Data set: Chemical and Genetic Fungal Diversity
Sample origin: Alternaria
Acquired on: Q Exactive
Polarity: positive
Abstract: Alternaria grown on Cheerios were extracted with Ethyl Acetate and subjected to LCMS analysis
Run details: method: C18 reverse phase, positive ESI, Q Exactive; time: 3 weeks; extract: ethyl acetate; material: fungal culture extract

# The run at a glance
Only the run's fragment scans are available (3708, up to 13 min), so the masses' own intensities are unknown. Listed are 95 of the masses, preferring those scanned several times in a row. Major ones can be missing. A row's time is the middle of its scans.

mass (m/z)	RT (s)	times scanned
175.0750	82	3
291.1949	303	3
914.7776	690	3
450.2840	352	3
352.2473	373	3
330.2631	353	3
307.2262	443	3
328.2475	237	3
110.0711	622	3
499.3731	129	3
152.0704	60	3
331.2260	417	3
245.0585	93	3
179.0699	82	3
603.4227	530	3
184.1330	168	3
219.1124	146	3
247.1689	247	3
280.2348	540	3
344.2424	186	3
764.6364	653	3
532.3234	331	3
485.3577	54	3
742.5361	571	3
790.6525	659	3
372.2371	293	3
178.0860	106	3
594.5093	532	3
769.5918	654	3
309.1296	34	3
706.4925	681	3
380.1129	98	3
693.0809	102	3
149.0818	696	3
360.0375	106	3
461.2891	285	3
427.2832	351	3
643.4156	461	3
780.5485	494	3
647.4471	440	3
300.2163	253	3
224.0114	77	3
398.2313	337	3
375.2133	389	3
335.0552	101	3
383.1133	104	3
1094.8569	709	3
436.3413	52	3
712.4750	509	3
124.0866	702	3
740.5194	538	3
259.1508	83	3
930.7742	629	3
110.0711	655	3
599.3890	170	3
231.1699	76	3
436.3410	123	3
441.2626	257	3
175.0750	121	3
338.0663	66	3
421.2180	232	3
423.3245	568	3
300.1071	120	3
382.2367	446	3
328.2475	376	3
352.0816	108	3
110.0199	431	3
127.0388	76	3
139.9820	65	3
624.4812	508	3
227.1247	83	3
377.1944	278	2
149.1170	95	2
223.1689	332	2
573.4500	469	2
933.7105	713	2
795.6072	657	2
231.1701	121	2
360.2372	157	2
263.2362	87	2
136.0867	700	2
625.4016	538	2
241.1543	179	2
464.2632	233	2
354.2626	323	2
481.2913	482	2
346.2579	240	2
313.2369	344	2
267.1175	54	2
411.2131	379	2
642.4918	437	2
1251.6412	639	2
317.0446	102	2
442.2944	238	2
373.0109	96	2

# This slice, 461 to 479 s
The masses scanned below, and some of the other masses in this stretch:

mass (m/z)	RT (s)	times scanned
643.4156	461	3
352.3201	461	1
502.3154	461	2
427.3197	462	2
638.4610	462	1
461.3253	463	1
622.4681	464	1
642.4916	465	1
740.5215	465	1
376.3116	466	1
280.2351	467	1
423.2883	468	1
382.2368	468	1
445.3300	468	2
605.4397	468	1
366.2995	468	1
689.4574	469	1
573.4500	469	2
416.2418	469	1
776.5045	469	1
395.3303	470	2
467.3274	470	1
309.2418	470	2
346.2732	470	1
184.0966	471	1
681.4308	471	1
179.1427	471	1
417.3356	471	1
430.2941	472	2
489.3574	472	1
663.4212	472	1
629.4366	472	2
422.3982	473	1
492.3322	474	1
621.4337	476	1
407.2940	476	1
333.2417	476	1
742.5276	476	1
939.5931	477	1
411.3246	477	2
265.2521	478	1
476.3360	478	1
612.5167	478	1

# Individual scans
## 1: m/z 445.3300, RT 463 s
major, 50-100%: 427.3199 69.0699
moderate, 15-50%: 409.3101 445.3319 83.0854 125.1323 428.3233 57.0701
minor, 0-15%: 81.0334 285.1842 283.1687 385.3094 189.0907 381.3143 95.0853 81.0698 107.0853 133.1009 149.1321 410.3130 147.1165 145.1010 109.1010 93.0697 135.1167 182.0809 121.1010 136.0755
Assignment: Fragment formulas: 427.3199 C28H43O3+, 409.3101 C28H41O2+, 125.1323 C9H17+, 83.0854 C6H11+, 69.0699 C5H9+, 57.0701 C4H9+. Composition C28H45O4+; not identified further. Confidence 1.00.

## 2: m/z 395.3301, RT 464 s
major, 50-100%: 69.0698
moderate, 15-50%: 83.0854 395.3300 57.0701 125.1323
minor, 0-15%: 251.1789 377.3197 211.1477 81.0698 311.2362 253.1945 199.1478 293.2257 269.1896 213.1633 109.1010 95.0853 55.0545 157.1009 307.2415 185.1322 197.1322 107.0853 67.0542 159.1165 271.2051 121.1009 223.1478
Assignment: Peaks explained: 83.0854 C6H11+, 69.0698 C5H9+. Composition C28H43O+; not identified further. Confidence 1.00. Class: Steroids and steroid derivatives.

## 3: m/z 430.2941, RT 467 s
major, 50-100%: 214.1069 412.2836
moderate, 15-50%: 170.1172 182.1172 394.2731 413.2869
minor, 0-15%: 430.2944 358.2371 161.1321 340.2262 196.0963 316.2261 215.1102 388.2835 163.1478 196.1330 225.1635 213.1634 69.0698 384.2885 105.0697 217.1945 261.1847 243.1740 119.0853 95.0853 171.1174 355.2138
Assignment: Peaks explained: 412.2836 C26H38NO3+, 214.1069 C10H16NO4+, 170.1172 C9H16NO2+. C26H39NO4, [M+H]+, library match (level 2). SMILES CCC(C)c1c(O)c(C(=O)C2C3C(C)CC(C)CC3C=CC2C2(C)OC2C)c(O)n1C

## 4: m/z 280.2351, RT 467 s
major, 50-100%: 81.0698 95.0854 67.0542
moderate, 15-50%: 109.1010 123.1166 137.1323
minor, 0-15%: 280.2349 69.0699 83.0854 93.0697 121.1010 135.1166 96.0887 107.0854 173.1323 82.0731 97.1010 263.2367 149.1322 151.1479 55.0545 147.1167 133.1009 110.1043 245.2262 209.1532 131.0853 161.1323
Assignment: Best ion formula, uncertain: C18H31O2+. What was isolated is the M+1 isotope of that ion. Confidence 0.73.

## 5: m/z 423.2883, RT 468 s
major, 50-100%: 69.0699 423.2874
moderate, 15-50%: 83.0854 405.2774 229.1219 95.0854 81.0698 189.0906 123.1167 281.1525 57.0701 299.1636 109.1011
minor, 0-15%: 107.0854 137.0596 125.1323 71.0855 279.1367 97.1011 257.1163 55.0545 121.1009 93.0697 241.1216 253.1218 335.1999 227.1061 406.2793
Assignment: Peaks explained: 405.2774 C28H37O2+, 229.1219 C15H17O2+, 95.0854 C7H11+, 83.0854 C6H11+, 81.0698 C6H9+, 69.0699 C5H9+. Composition C28H39O3+; not identified further. Confidence 1.00.

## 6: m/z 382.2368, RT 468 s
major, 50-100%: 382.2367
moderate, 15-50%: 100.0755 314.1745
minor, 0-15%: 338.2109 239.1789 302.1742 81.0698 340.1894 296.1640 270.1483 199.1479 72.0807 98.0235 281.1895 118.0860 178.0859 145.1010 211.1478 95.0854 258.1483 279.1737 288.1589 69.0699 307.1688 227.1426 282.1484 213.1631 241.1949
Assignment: Assigned ions: 338.2109 C22H28NO2+, 314.1745 C19H24NO3+, 100.0755 C5H10NO+. Composition C24H32NO3+; not identified further. Confidence 1.00.

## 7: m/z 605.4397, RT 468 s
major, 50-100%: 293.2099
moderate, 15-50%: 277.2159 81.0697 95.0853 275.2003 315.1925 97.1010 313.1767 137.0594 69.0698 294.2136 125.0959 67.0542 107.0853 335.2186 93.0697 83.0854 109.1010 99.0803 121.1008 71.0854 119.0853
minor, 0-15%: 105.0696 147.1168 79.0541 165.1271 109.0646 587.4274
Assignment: Assigned product ions: 293.2099 C18H29O3+, 277.2159 C18H29O2+, 81.0697 C6H9+. Best ion formula, uncertain: C36H61O7+. Confidence 0.79.

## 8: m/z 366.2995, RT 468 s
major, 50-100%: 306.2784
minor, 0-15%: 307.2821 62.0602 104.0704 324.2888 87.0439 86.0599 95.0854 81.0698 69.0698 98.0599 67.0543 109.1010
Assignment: Assigned ions: 306.2784 C20H36NO+, 62.0602 C2H8NO+. Likely formula C22H39NO3 ([M+H]+, ion C22H40NO3+). Confidence 0.84. Class: Fatty Acyls.
Structure candidates for C22H39NO3 [M+H]+, most likely first:
  CCCCCC=CCC=CCCCCCCCC(=O)NCCOC(C)=O (in silico), p=22%
  something else, p=78%

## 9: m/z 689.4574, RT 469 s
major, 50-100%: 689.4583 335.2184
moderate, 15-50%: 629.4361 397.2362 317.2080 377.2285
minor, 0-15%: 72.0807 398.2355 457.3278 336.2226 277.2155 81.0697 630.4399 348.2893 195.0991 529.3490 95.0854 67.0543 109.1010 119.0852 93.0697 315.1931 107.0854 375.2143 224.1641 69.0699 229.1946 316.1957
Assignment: Losses from the precursor: C2H4O2 to 629.4361. Low-mass fragments fit 109.1010 C8H13+, 95.0854 C7H11+, 81.0697 C6H9+, 72.0807 C4H10N+, 67.0543 C5H7+.

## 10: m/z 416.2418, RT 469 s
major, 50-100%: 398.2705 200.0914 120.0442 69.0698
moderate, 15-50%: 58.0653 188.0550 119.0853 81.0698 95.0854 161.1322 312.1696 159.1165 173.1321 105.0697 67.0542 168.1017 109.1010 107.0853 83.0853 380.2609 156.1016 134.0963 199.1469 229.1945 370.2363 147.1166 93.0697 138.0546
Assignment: Peaks explained: 200.0914 C9H14NO4+, 120.0442 C7H6NO+, 69.0698 C5H9+. Likely formula C24H33NO5 ([M+H]+, ion C24H34NO5+). Confidence 0.80.

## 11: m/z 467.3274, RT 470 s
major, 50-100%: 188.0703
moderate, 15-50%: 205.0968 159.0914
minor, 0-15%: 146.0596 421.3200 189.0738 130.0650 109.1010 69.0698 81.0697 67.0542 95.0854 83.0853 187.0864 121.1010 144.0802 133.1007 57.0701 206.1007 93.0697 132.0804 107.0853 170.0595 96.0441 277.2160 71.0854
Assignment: Assigned product ions: 205.0968 C11H13N2O2+, 188.0703 C11H10NO2+, 159.0914 C10H11N2+. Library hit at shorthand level: FA 18:2 amide of tryptophan | C29H42N2O3 | [M+H]+. The chain is known only by its carbons and double bonds.

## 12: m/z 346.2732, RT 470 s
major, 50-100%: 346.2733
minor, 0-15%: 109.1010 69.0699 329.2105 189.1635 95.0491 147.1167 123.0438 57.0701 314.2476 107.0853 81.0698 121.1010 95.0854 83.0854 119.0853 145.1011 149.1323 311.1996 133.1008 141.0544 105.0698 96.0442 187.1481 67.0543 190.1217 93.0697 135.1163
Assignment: Assigned product ions: 109.1010 C8H13+, 69.0699 C5H9+. Likely formula C22H35NO2 ([M+H]+, ion C22H36NO2+). Confidence 0.82.

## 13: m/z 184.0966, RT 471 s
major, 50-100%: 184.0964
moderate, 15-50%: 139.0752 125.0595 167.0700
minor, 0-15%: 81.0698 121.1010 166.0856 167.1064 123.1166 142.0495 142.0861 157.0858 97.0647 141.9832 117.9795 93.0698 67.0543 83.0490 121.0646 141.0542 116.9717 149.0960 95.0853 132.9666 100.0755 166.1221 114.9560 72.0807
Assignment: Peaks explained: 167.0700 C9H11O3+, 139.0752 C8H11O2+, 125.0595 C7H9O2+. Composition C9H14NO3+; not identified further. Confidence 1.00.
Structure candidates for C9H13NO3 [M+H]+, most likely first:
  3-Aipta, CC(=O)C1=C(O)C(C(C)C)NC1=O, p=18%
  something else, p=82%

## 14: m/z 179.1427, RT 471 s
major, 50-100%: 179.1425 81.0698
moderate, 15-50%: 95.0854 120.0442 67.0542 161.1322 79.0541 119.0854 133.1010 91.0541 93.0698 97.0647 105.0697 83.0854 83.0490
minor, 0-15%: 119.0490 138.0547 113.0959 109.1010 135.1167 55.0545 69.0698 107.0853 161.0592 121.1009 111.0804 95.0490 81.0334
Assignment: Fragment formulas: 95.0854 C7H11+, 81.0698 C6H9+, 67.0542 C5H7+. Composition C12H19O+; not identified further. Confidence 1.00.

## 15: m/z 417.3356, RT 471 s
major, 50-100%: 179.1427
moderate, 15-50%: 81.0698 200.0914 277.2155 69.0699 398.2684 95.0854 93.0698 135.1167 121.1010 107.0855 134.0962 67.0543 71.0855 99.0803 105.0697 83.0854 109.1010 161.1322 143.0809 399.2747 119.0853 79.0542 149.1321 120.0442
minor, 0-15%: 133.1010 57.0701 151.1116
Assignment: Assigned product ions: 277.2155 C18H29O2+, 179.1427 C12H19O+, 81.0698 C6H9+. Composition C27H45O3+; not identified further. Confidence 1.00.
Structure candidates for C27H44O3 [M+H]+, most likely first:
  Calcitriol, C=C1C(=CC=C2CCCC3(C)C2CCC3C(C)CCCC(C)(C)O)CC(O)CC1O, p=14%
  something else, p=86%

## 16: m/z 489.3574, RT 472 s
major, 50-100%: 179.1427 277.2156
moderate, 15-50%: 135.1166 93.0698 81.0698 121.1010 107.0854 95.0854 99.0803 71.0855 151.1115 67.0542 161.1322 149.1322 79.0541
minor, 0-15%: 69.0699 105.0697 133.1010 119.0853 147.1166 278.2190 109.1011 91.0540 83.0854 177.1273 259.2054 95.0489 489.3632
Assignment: Assigned product ions: 277.2156 C18H29O2+, 179.1427 C12H19O+. Best ion formula, uncertain: C30H49O5+. Confidence 0.82.

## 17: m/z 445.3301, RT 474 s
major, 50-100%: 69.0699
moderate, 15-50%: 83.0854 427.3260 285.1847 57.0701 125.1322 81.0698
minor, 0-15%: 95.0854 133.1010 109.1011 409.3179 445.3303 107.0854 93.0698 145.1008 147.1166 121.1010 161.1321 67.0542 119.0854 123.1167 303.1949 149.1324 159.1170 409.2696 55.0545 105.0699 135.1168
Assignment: Peaks explained: 83.0854 C6H11+, 69.0699 C5H9+. Composition C28H45O4+; not identified further. Confidence 1.00.
Structure candidates for C28H44O4 [M+H]+, most likely first:
  CC(C)C(C)C=CC(C)C1CCC2C1(C)CCC1C23OOC2(CC(O)CCC12C)C1OC13, p=8%
  CC(C)C(C)C=CC(C)C1CCC2C1(C)CCC1C23OOC2(C=C3O)CC(O)CCC12C, p=3%
  something else, p=89%

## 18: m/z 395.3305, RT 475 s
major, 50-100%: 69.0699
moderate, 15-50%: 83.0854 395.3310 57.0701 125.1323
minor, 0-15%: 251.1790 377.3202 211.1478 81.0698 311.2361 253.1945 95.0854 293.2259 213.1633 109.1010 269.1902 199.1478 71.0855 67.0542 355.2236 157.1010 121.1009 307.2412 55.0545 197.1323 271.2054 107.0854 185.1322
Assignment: Assigned product ions: 83.0854 C6H11+, 69.0699 C5H9+, 57.0701 C4H9+. Likely formula C28H42O ([M+H]+, ion C28H43O+). Confidence 0.77. Class: Steroids and steroid derivatives.
Structure candidates, most likely first:
  CC(C)C(C)C=CC(C)C1CC=C2C3=C(CCC21C)C1(C)CCC(O)CC1=CC3 as [M+H]+, p=34%
  Cerevisterol, CC(C)C(C)C=CC(C)C1CCC2C3=CC(O)C4(O)CC(O)CCC4(C)C3CCC21C as [M+H-2H2O]+, p=14%
  something else, p=52%

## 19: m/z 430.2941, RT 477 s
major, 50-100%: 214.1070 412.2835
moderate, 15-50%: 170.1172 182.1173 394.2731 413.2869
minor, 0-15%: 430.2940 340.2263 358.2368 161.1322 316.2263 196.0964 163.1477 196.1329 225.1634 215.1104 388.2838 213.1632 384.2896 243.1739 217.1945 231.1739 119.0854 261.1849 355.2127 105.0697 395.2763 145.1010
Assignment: Losses: H2O (water) to 412.2835. [M+H]+ of C26H39NO4; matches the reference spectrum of CCC(C)c1c(O)c(C(=O)C2C3C(C)CC(C)CC3C=CC2C2(C)OC2C)c(O)n1C.

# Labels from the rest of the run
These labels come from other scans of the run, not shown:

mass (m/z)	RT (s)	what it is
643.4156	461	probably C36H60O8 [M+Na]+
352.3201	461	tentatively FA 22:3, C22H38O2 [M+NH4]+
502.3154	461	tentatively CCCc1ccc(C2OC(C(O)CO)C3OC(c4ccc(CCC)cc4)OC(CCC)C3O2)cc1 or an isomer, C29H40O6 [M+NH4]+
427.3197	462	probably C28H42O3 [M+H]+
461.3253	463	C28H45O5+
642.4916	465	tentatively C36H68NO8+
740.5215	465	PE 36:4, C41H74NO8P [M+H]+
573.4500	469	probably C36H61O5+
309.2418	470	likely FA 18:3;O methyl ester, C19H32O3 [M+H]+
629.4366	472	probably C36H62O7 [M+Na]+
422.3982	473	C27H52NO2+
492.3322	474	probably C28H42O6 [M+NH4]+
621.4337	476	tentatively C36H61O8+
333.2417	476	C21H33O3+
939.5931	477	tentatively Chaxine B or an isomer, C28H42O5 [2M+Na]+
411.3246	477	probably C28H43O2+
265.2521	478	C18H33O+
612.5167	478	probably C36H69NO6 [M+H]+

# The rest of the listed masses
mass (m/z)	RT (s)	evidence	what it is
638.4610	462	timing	probably [M+NH4]+ of the molecule that gives 643.4156 (C36H60O8)
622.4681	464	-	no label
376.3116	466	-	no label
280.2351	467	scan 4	perhaps an isotope peak of C18H31O2+
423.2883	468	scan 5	C28H39O3+
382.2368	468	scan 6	C24H32NO3+
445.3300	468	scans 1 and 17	C28H45O4+
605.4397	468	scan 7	tentatively C36H61O7+
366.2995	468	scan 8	probably C22H39NO3 [M+H]+
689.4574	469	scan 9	no label
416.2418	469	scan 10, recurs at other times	probably C24H33NO5 [M+H]+ (perhaps background, or a peak's tail)
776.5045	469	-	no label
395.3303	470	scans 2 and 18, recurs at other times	probably C28H42O [M+H]+ (perhaps background, or a peak's tail)
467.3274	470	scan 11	putatively FA 18:2 amide of tryptophan, C29H42N2O3 [M+H]+
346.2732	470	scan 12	probably C22H35NO2 [M+H]+
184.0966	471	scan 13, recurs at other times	C9H14NO3+ (perhaps background, or a peak's tail)
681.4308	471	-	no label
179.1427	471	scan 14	C12H19O+
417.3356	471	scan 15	C27H45O3+
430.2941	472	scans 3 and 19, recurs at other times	putatively CCC(C)c1c(O)c(C(=O)C2C3C(C)CC(C)CC3C=CC2C2(C)OC2C)c(O)n1C, C26H39NO4 [M+H]+ (perhaps background, or a peak's tail)
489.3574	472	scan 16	tentatively C30H49O5+
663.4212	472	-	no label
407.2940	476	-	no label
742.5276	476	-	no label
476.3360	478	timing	probably [M+NH4]+ of the molecule that gives 939.5931 (tentatively Chaxine B or an isomer)

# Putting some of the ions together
- At 461 s, 2 masses probably come from one molecule, C36H60O8: 643.4156 [M+Na]+ and 638.4610 [M+NH4]+.
- At 477 s, 2 masses probably come from one molecule, tentatively Chaxine B or an isomer (C28H42O5): 939.5931 [2M+Na]+ and 476.3360 [M+NH4]+.